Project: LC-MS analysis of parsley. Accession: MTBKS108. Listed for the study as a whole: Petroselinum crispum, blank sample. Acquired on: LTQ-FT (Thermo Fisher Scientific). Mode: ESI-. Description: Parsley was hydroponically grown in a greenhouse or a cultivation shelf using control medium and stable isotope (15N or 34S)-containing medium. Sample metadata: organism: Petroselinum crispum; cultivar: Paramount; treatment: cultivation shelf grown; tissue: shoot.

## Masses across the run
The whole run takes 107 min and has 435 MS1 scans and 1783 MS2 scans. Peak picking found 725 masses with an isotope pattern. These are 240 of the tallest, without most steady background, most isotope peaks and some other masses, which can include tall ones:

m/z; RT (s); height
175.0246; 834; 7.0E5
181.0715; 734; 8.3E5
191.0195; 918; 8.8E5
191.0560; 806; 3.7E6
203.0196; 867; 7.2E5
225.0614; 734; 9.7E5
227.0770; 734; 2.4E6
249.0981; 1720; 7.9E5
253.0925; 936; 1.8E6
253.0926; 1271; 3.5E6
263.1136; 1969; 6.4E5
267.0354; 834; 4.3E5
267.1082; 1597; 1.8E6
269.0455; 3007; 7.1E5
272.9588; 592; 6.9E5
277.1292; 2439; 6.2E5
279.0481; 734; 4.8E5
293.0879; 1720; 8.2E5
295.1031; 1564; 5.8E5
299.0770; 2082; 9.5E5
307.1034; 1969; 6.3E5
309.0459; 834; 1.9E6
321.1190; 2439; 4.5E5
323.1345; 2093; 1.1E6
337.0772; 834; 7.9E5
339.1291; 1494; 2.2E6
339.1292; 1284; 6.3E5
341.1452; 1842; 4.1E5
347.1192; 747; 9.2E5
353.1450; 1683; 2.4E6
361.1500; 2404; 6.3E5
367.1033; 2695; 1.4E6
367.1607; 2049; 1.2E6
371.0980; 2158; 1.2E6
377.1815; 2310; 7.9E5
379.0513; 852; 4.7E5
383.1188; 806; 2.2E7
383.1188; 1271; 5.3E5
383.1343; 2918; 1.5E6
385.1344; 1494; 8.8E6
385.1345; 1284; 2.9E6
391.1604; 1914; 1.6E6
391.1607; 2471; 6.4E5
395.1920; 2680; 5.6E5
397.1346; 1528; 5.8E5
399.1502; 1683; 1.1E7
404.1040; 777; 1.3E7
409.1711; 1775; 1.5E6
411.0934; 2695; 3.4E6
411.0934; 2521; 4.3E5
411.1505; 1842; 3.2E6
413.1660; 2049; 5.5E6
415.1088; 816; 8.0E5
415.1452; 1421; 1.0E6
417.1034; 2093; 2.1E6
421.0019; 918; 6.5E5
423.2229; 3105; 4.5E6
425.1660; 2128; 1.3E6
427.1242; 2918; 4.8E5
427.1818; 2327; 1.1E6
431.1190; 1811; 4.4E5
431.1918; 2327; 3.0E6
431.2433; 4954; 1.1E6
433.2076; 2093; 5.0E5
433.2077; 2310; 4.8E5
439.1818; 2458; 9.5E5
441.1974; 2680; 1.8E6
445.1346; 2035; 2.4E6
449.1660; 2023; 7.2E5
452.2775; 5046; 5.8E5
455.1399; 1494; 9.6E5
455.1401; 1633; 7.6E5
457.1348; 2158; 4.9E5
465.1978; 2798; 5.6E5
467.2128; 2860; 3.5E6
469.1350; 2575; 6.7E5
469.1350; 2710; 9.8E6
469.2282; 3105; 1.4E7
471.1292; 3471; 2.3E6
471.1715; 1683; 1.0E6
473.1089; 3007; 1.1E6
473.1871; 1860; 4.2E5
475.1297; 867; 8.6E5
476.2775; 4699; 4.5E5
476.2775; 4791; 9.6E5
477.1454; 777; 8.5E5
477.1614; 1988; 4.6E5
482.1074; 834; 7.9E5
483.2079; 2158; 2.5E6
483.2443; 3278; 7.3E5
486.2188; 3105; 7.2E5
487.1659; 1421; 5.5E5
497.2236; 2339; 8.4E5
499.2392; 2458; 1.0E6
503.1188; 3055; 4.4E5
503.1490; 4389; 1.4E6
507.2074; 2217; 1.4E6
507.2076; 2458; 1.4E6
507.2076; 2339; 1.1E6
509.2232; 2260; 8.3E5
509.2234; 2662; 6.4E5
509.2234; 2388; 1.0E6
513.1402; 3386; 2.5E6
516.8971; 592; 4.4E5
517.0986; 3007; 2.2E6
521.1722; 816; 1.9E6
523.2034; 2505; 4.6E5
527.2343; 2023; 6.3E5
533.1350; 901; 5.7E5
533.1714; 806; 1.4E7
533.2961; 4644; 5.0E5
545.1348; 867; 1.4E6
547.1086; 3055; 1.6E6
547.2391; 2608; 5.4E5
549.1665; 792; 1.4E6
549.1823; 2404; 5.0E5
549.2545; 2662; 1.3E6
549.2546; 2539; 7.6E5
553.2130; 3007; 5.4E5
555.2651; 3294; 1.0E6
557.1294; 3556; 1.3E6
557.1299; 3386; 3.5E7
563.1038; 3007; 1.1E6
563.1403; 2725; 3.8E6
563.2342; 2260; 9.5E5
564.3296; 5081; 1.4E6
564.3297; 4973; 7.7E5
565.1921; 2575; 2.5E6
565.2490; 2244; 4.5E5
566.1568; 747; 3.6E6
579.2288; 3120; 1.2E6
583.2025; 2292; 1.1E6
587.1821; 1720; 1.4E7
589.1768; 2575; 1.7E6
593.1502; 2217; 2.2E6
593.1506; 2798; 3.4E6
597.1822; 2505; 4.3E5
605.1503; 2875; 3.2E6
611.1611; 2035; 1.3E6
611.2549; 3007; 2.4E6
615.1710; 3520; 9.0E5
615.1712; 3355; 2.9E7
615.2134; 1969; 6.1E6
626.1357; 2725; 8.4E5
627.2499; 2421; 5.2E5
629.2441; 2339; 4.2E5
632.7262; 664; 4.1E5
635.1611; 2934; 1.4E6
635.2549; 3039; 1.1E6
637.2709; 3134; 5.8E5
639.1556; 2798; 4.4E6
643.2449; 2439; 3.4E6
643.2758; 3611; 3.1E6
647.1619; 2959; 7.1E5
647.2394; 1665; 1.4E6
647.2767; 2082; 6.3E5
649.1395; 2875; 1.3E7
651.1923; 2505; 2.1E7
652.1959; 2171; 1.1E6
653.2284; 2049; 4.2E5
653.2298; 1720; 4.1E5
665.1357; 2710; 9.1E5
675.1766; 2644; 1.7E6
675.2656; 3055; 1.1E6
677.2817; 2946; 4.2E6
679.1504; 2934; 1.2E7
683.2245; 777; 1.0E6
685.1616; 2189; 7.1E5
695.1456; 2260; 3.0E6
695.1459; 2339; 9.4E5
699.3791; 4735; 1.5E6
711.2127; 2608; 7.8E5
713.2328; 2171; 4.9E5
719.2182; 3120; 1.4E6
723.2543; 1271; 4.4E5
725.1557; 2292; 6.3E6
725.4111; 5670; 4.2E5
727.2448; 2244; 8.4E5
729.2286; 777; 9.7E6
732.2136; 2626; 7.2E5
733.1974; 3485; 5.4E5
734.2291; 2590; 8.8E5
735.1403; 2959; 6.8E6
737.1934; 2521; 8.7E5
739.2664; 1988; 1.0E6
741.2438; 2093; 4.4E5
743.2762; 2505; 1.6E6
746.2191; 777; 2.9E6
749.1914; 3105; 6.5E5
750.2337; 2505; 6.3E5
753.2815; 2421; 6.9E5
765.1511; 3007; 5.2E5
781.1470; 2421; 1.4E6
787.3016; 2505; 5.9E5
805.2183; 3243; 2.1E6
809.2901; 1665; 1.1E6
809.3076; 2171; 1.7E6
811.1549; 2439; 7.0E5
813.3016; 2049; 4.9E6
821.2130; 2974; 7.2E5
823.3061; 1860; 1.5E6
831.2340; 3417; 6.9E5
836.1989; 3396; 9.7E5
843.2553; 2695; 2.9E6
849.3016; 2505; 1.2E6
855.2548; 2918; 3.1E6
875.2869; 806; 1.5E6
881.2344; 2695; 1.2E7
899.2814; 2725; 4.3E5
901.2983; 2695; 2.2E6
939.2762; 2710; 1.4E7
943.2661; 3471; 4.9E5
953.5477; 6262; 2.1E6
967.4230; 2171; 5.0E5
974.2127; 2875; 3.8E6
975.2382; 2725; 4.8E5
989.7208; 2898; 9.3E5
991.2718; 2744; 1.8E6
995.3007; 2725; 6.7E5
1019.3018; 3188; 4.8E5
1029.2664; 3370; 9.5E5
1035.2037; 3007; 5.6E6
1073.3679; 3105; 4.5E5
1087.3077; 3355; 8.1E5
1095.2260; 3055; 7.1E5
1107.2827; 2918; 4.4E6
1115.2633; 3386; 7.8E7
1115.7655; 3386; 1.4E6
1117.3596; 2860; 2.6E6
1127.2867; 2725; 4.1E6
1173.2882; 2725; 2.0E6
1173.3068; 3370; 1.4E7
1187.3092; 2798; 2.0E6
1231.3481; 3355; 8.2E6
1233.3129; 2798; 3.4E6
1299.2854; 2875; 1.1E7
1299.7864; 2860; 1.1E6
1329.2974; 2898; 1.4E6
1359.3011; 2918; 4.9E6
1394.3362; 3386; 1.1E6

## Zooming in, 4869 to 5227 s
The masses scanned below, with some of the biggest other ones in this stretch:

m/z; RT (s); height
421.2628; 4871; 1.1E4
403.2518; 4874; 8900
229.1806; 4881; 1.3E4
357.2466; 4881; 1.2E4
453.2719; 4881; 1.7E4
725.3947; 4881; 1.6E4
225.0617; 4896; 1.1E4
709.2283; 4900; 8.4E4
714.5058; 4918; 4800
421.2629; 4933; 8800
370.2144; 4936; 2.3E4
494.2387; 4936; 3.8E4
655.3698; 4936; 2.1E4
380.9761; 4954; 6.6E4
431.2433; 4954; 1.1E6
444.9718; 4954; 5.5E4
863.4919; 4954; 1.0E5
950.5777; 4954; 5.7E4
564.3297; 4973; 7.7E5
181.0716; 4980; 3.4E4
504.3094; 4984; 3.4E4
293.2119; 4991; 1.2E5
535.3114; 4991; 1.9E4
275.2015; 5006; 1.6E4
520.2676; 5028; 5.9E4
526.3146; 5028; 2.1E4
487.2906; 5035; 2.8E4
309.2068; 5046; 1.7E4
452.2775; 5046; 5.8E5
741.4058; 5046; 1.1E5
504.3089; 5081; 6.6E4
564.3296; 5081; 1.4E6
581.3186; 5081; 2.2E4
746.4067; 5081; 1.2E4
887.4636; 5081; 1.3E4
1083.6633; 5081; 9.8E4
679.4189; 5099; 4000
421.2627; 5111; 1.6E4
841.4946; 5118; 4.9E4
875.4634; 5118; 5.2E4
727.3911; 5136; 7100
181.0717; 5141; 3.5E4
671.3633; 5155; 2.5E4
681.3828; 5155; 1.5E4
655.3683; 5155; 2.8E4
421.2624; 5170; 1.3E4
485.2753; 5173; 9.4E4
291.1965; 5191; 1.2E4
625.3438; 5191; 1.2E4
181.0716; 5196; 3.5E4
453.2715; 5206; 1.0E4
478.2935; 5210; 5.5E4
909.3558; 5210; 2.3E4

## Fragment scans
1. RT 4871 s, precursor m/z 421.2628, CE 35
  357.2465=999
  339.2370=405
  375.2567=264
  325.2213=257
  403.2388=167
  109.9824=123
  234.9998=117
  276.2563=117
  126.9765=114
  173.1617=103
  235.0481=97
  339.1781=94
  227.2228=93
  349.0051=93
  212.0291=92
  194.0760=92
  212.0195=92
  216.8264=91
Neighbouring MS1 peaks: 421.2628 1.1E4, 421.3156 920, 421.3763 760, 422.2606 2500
Losses from the precursor: CH2O2 to 375.2567, CH2O2 + H2O to 357.2465.

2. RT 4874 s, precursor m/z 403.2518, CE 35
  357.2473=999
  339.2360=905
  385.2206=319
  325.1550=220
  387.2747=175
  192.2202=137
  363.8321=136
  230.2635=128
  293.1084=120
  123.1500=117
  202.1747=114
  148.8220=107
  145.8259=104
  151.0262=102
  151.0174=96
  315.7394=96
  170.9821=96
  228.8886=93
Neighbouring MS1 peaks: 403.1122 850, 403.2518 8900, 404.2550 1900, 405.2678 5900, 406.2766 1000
Losses from the precursor: CH2O2 to 357.2473, CH2O2 + H2O to 339.2360.

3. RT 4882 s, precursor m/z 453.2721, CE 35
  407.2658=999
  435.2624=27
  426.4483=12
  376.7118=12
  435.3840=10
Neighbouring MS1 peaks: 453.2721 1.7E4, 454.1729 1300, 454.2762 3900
Tentative composition C22H37N4O6-. Estimated probability 0.64.
Peak assignments: 407.2658 C21H35N4O4- loss of CH2O2

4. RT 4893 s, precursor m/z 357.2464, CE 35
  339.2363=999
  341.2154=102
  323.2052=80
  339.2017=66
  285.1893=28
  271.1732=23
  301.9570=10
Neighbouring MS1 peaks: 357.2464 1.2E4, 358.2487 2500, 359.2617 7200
Losses from the precursor: H2O to 339.2363. Tentative formulas, best first: C20H37O3S- 0.82. Top candidate: [M-H]- of C20H38O3S. If C20H37O3S-: assigned ions: 341.2154 C19H33O3S-, 339.2363 C20H35O2S-, 323.2052 C19H31O2S-.

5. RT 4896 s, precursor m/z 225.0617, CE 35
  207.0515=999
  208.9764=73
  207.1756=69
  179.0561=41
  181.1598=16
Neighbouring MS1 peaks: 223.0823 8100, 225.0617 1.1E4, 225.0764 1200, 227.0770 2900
Composition C7H13O8-; not identified further. Estimated probability 1.00.
Peak assignments: 179.0561 C6H11O6- loss of CH2O2; 207.0515 C7H11O7- loss of H2O

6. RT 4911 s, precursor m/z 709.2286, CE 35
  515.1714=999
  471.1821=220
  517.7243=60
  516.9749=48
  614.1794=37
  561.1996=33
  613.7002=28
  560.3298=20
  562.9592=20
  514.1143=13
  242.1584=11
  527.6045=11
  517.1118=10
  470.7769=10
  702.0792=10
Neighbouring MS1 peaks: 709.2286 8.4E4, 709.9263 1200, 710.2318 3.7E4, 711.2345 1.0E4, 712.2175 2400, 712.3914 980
Tentative composition C40H37O12-. Estimated probability 0.59.
Peak assignments: 471.1821 C29H27O6-; 515.1714 C30H27O8-

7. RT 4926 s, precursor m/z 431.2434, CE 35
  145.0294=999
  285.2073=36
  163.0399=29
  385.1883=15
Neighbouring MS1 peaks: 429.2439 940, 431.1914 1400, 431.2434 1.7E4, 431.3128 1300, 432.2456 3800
Ion C25H35O6-, likely [M-H]- of C25H36O6; structure open. Estimated probability 0.99.
Peak assignments: 145.0294 C9H5O2-

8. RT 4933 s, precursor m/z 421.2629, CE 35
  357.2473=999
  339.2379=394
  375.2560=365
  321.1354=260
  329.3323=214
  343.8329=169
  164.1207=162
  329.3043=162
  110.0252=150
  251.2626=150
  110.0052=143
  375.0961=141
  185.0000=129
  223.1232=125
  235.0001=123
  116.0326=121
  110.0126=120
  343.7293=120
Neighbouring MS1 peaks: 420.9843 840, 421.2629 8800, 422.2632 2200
Losses from the precursor: CH2O2 + H2O to 357.2473.

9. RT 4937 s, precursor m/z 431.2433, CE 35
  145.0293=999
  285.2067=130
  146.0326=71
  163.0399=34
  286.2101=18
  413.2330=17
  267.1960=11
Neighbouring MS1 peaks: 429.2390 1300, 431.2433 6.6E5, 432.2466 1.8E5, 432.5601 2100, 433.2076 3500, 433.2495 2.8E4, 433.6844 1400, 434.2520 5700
Ion C25H35O6-, likely [M-H]- of C25H36O6; structure open. Estimated probability 0.99.
Peak assignments: 145.0293 C9H5O2-; 285.2067 C16H29O4-

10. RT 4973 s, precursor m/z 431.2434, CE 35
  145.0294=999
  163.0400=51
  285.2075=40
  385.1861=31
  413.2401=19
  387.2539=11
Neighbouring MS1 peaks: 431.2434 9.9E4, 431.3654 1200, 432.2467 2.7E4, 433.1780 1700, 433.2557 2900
Ion C25H35O6-, likely [M-H]- of C25H36O6; structure open. Estimated probability 0.99.
Peak assignments: 145.0294 C9H5O2-; 163.0400 C9H7O3-

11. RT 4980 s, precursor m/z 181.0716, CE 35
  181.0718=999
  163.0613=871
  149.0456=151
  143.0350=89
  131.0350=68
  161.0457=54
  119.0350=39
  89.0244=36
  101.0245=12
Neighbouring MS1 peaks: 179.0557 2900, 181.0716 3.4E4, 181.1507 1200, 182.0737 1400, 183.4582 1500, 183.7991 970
Likely Mannitol, OCC(O)C(O)C(O)C(O)CO or a close isomer (C6H14O6, [M-H]-). Estimated probability 0.89. Likely class: Organooxygen compounds.
Peak assignments: 89.0244 C3H5O3- loss of C3H8O3; 119.0350 C4H7O4- loss of C2H6O2; 131.0350 C5H7O4-; 149.0456 C5H9O5- loss of CH4O; 163.0613 C6H11O5- loss of H2O; 181.0718 precursor

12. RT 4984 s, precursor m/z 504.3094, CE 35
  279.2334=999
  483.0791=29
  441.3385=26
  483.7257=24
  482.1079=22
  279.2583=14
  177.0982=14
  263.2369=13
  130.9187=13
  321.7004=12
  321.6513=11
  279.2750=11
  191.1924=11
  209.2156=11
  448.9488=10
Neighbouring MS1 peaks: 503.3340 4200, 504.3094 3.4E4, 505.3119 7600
Tentative composition C25H47NO7P-. Estimated probability 0.55.
Peak assignments: 279.2334 C18H31O2-
Possible structures for C25H48NO7P [M-H]- (probability): 30% CCCCCC=CCC=CCCCCCCCC(=O)OC(CO)COP(=O)(O)OCCN(C)C; 70% not listed

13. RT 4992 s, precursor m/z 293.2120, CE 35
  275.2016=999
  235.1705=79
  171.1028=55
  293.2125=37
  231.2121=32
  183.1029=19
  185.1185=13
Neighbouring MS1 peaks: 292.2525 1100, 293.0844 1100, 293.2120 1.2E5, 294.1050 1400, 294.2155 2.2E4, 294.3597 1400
Tentatively the lipid FA 18:3;O (C18H30O3, [M-H]-). Estimated probability 0.59.
Peak assignments: 171.1028 C9H15O3-; 235.1705 C15H23O2- loss of C3H6O; 275.2016 C18H27O2- loss of H2O; 293.2125 precursor

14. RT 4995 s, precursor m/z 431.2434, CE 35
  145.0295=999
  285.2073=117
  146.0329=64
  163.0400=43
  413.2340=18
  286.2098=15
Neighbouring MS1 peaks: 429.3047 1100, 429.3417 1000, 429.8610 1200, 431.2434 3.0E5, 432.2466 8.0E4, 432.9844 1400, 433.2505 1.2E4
Ion C25H35O6-, likely [M-H]- of C25H36O6; structure open. Estimated probability 0.99.
Peak assignments: 145.0295 C9H5O2-; 163.0400 C9H7O3-; 285.2073 C16H29O4-

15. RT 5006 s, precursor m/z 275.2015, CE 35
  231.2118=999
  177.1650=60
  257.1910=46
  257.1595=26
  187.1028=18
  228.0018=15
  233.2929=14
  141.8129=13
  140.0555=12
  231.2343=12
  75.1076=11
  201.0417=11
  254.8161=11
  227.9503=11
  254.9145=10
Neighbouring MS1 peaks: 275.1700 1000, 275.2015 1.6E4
Ion C18H27O2-, likely [M-H]- of C18H28O2; structure open. Estimated probability 0.96.
Peak assignments: 177.1650 C13H21- loss of C5H6O2; 231.2118 C17H27- loss of CO2; 257.1910 C18H25O- loss of H2O

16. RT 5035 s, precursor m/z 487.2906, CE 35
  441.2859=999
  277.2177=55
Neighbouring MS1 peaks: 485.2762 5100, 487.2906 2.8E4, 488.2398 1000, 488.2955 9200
Composition C25H43O9-; not identified further. Estimated probability 0.93.
Peak assignments: 277.2177 C18H29O2-; 441.2859 C24H41O7- loss of CH2O2

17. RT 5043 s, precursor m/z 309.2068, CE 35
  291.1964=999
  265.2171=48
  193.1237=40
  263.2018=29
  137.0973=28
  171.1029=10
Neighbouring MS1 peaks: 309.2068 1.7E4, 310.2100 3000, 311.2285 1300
Ion C18H29O4-, likely [M-H]- of C18H30O4; structure open. Estimated probability 0.87.
Peak assignments: 193.1237 C12H17O2-; 265.2171 C17H29O2- loss of CO2; 291.1964 C18H27O3- loss of H2O

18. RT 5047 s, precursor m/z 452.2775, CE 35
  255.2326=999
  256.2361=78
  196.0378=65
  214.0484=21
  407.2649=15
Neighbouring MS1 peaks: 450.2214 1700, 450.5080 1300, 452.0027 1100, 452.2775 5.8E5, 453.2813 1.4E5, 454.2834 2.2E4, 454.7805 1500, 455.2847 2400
Fragments are those of a lysophosphatidylethanolamine. Mass fits LPE 16:0, C21H44NO7P, as [M-H]-. Branching and the place of the chain on the backbone are not determined.
Peak assignments: 196.0378 C5H11NO5P-; 255.2326 C16H31O2-

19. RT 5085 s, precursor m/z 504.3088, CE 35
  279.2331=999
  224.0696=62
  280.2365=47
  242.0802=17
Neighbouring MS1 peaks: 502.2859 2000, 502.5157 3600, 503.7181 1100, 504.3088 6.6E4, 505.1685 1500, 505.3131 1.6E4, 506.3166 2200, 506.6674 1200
Ion C25H47NO7P-, likely [M-H]- of C25H48NO7P; structure open. Estimated probability 0.99. Likely class: Glycerophospholipids.
Peak assignments: 224.0696 C7H15NO5P-; 279.2331 C18H31O2-
Possible structures for C25H48NO7P [M-H]- (probability): 13% CCCCCC=CCC=CCCCCCCCC(=O)OCC(O)COP(=O)(O)OCCN(C)C (in silico); 13% CCCCCC=CCC=CCCCCCCCC(=O)OC(CO)COP(=O)(O)OCCN(C)C; 74% not listed

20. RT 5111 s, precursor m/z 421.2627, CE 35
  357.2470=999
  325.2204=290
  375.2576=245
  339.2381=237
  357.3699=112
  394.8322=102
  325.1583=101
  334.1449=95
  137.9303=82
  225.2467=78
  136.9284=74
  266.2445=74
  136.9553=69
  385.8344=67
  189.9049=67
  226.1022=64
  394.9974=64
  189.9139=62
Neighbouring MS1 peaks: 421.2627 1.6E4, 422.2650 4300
Losses from the precursor: CH2O2 to 375.2576, CH2O2 + H2O to 357.2470.

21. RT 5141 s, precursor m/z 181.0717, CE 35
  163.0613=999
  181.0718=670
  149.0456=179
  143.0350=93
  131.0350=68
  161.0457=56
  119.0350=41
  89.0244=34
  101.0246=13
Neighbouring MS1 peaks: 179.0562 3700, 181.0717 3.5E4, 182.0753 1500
Likely Mannitol, OCC(O)C(O)C(O)C(O)CO or a close isomer (C6H14O6, [M-H]-). Estimated probability 0.89. Likely class: Organooxygen compounds.
Peak assignments: 119.0350 C4H7O4- loss of C2H6O2; 131.0350 C5H7O4-; 149.0456 C5H9O5- loss of CH4O; 163.0613 C6H11O5- loss of H2O; 181.0718 precursor

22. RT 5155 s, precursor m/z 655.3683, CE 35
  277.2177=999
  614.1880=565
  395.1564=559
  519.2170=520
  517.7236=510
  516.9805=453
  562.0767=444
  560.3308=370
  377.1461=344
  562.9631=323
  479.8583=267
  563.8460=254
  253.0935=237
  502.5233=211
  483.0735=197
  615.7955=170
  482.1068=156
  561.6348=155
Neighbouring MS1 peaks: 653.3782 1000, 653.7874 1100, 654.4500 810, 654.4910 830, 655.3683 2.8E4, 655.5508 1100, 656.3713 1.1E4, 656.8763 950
Tentative composition C34H55O12-. Much of the strong signal is not assigned to this ion.

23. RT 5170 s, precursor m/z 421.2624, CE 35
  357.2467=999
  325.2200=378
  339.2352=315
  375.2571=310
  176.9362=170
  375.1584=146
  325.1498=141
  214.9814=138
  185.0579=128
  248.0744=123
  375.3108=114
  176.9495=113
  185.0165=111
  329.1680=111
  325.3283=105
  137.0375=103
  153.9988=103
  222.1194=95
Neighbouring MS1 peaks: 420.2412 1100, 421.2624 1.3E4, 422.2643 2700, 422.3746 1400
Losses from the precursor: CH2O2 to 375.2571, CH2O2 + H2O to 357.2467.

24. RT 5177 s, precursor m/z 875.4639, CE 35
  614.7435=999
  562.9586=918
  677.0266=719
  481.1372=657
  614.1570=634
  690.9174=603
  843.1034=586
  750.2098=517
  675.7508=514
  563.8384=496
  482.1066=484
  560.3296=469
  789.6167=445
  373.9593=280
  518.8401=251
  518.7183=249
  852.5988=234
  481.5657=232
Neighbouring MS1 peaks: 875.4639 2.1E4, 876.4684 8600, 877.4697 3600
Tentative composition C43H71O18-. This scan alone may not settle the call. Much of the strong signal is not assigned to this ion.

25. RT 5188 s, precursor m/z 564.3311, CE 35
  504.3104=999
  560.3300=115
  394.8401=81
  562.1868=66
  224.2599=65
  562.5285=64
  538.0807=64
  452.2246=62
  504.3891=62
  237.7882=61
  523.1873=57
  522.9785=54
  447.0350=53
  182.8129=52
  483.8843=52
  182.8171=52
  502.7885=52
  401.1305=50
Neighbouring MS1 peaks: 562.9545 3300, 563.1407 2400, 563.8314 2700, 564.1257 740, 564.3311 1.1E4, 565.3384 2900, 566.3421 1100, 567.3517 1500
Tentative composition C27H51NO9P-. Estimated probability 0.81.
Peak assignments: 504.3104 C25H47NO7P- loss of C2H4O2

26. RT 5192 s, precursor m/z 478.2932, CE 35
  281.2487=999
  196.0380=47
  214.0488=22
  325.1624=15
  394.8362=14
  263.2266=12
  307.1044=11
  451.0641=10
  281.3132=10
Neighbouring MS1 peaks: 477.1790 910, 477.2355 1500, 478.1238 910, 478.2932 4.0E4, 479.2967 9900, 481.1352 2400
Fragments are those of a lysophosphatidylethanolamine. Mass fits LPE 18:1, C23H46NO7P, as [M-H]-. Double-bond position and branching are not determined.
Peak assignments: 196.0380 C5H11NO5P-; 281.2487 C18H33O2-

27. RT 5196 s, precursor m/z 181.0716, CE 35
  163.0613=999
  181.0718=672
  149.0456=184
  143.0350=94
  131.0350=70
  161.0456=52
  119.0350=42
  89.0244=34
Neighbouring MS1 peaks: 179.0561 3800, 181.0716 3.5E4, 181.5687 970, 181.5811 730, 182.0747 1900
Likely Mannitol, OCC(O)C(O)C(O)C(O)CO or a close isomer (C6H14O6, [M-H]-). Estimated probability 0.89.
Peak assignments: 119.0350 C4H7O4- loss of C2H6O2; 131.0350 C5H7O4-; 149.0456 C5H9O5- loss of CH4O; 163.0613 C6H11O5- loss of H2O; 181.0718 precursor

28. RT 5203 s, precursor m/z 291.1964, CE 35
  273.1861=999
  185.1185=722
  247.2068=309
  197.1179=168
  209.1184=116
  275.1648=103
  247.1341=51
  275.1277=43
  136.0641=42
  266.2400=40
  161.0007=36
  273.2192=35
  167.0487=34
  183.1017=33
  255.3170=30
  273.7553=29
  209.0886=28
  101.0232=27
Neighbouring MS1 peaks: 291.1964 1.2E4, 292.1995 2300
Ion C18H27O3-, likely [M-H]- of C18H28O3; structure open. Estimated probability 0.82.
Peak assignments: 185.1185 C10H17O3-; 197.1179 C11H17O3- loss of C7H10; 209.1184 C12H17O3- loss of C6H10; 247.1341 C15H19O3- loss of C3H8; 247.2068 C17H27O- loss of CO2; 273.1861 C18H25O2- loss of H2O; 275.1648 C17H23O3- loss of CH4

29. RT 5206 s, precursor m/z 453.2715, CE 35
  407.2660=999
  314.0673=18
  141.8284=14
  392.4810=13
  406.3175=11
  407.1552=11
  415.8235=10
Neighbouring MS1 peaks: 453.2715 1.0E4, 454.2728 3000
Losses from the precursor: CH2O2 to 407.2660. Tentative formulas, best first: C22H37N4O6- 0.45.

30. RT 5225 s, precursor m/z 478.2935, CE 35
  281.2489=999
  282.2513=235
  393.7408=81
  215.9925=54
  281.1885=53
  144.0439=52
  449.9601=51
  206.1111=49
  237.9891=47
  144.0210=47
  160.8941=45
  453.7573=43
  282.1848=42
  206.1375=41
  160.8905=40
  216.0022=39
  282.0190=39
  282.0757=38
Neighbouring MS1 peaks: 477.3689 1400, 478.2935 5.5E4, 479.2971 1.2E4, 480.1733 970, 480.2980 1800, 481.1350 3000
Likely the lipid LPE 18:1 (C23H46NO7P, [M-H]-). Estimated probability 0.77.
Peak assignments: 144.0439 C2H11NO4P-; 281.1885 C13H30O4P-; 281.2489 C18H33O2-; 282.1848 C12H29NO4P-

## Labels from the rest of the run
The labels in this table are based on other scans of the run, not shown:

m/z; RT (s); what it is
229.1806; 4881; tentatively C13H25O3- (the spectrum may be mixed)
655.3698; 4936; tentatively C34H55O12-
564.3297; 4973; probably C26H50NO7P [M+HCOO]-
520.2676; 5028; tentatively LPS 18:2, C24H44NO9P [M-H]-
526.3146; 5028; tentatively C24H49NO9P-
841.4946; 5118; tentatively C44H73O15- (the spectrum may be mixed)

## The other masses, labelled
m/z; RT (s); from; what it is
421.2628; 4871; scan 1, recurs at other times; unknown (perhaps background, or a peak's tail)
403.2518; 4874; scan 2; unknown
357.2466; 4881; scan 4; unknown
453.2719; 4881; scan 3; tentatively C22H37N4O6-
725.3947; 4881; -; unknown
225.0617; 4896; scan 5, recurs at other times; C7H13O8- (perhaps background, or a peak's tail)
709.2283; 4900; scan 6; tentatively C40H37O12-
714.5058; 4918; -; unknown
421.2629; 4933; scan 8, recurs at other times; unknown (perhaps background, or a peak's tail)
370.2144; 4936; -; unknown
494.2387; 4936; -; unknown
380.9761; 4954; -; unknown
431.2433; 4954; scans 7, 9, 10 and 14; probably C25H36O6 [M-H]-
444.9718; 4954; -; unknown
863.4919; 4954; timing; probably [2M-H]- of the molecule that gives 431.2433 (C25H36O6)
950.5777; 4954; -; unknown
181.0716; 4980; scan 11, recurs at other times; likely Mannitol or an isomer, C6H14O6 [M-H]- (perhaps background, or a peak's tail)
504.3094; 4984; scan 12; tentatively C25H47NO7P-
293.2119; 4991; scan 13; tentatively FA 18:3;O, C18H30O3 [M-H]-
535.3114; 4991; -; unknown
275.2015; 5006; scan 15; probably C18H28O2 [M-H]-
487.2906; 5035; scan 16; C25H43O9-
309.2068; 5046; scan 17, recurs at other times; probably C18H30O4 [M-H]- (perhaps background, or a peak's tail)
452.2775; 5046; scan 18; LPE 16:0, C21H44NO7P [M-H]-
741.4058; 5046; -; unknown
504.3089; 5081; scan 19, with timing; C25H47NO7P-, probably an in-source fragment of the molecule that gives 564.3296 (tentatively C27H51NO9P-)
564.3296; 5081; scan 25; tentatively C27H51NO9P-
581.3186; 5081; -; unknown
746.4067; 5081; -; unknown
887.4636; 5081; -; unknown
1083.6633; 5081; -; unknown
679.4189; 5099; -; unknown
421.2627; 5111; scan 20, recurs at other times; unknown (perhaps background, or a peak's tail)
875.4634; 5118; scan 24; tentatively C43H71O18- (the spectrum may be mixed)
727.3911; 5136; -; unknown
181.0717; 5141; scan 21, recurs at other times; likely Mannitol or an isomer, C6H14O6 [M-H]- (perhaps background, or a peak's tail)
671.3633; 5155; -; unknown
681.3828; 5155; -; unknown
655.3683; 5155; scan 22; tentatively C34H55O12- (the spectrum may be mixed)
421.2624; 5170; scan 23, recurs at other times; unknown (perhaps background, or a peak's tail)
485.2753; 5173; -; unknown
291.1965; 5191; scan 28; probably C18H28O3 [M-H]-
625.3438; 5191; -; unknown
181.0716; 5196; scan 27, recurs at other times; likely Mannitol or an isomer, C6H14O6 [M-H]- (perhaps background, or a peak's tail)
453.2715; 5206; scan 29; unknown
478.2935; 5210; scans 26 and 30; LPE 18:1, C23H46NO7P [M-H]-
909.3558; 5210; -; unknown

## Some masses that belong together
- At 4954 s, 2 masses probably come from one molecule, C25H36O6: 431.2433 [M-H]- and 863.4919 [2M-H]-.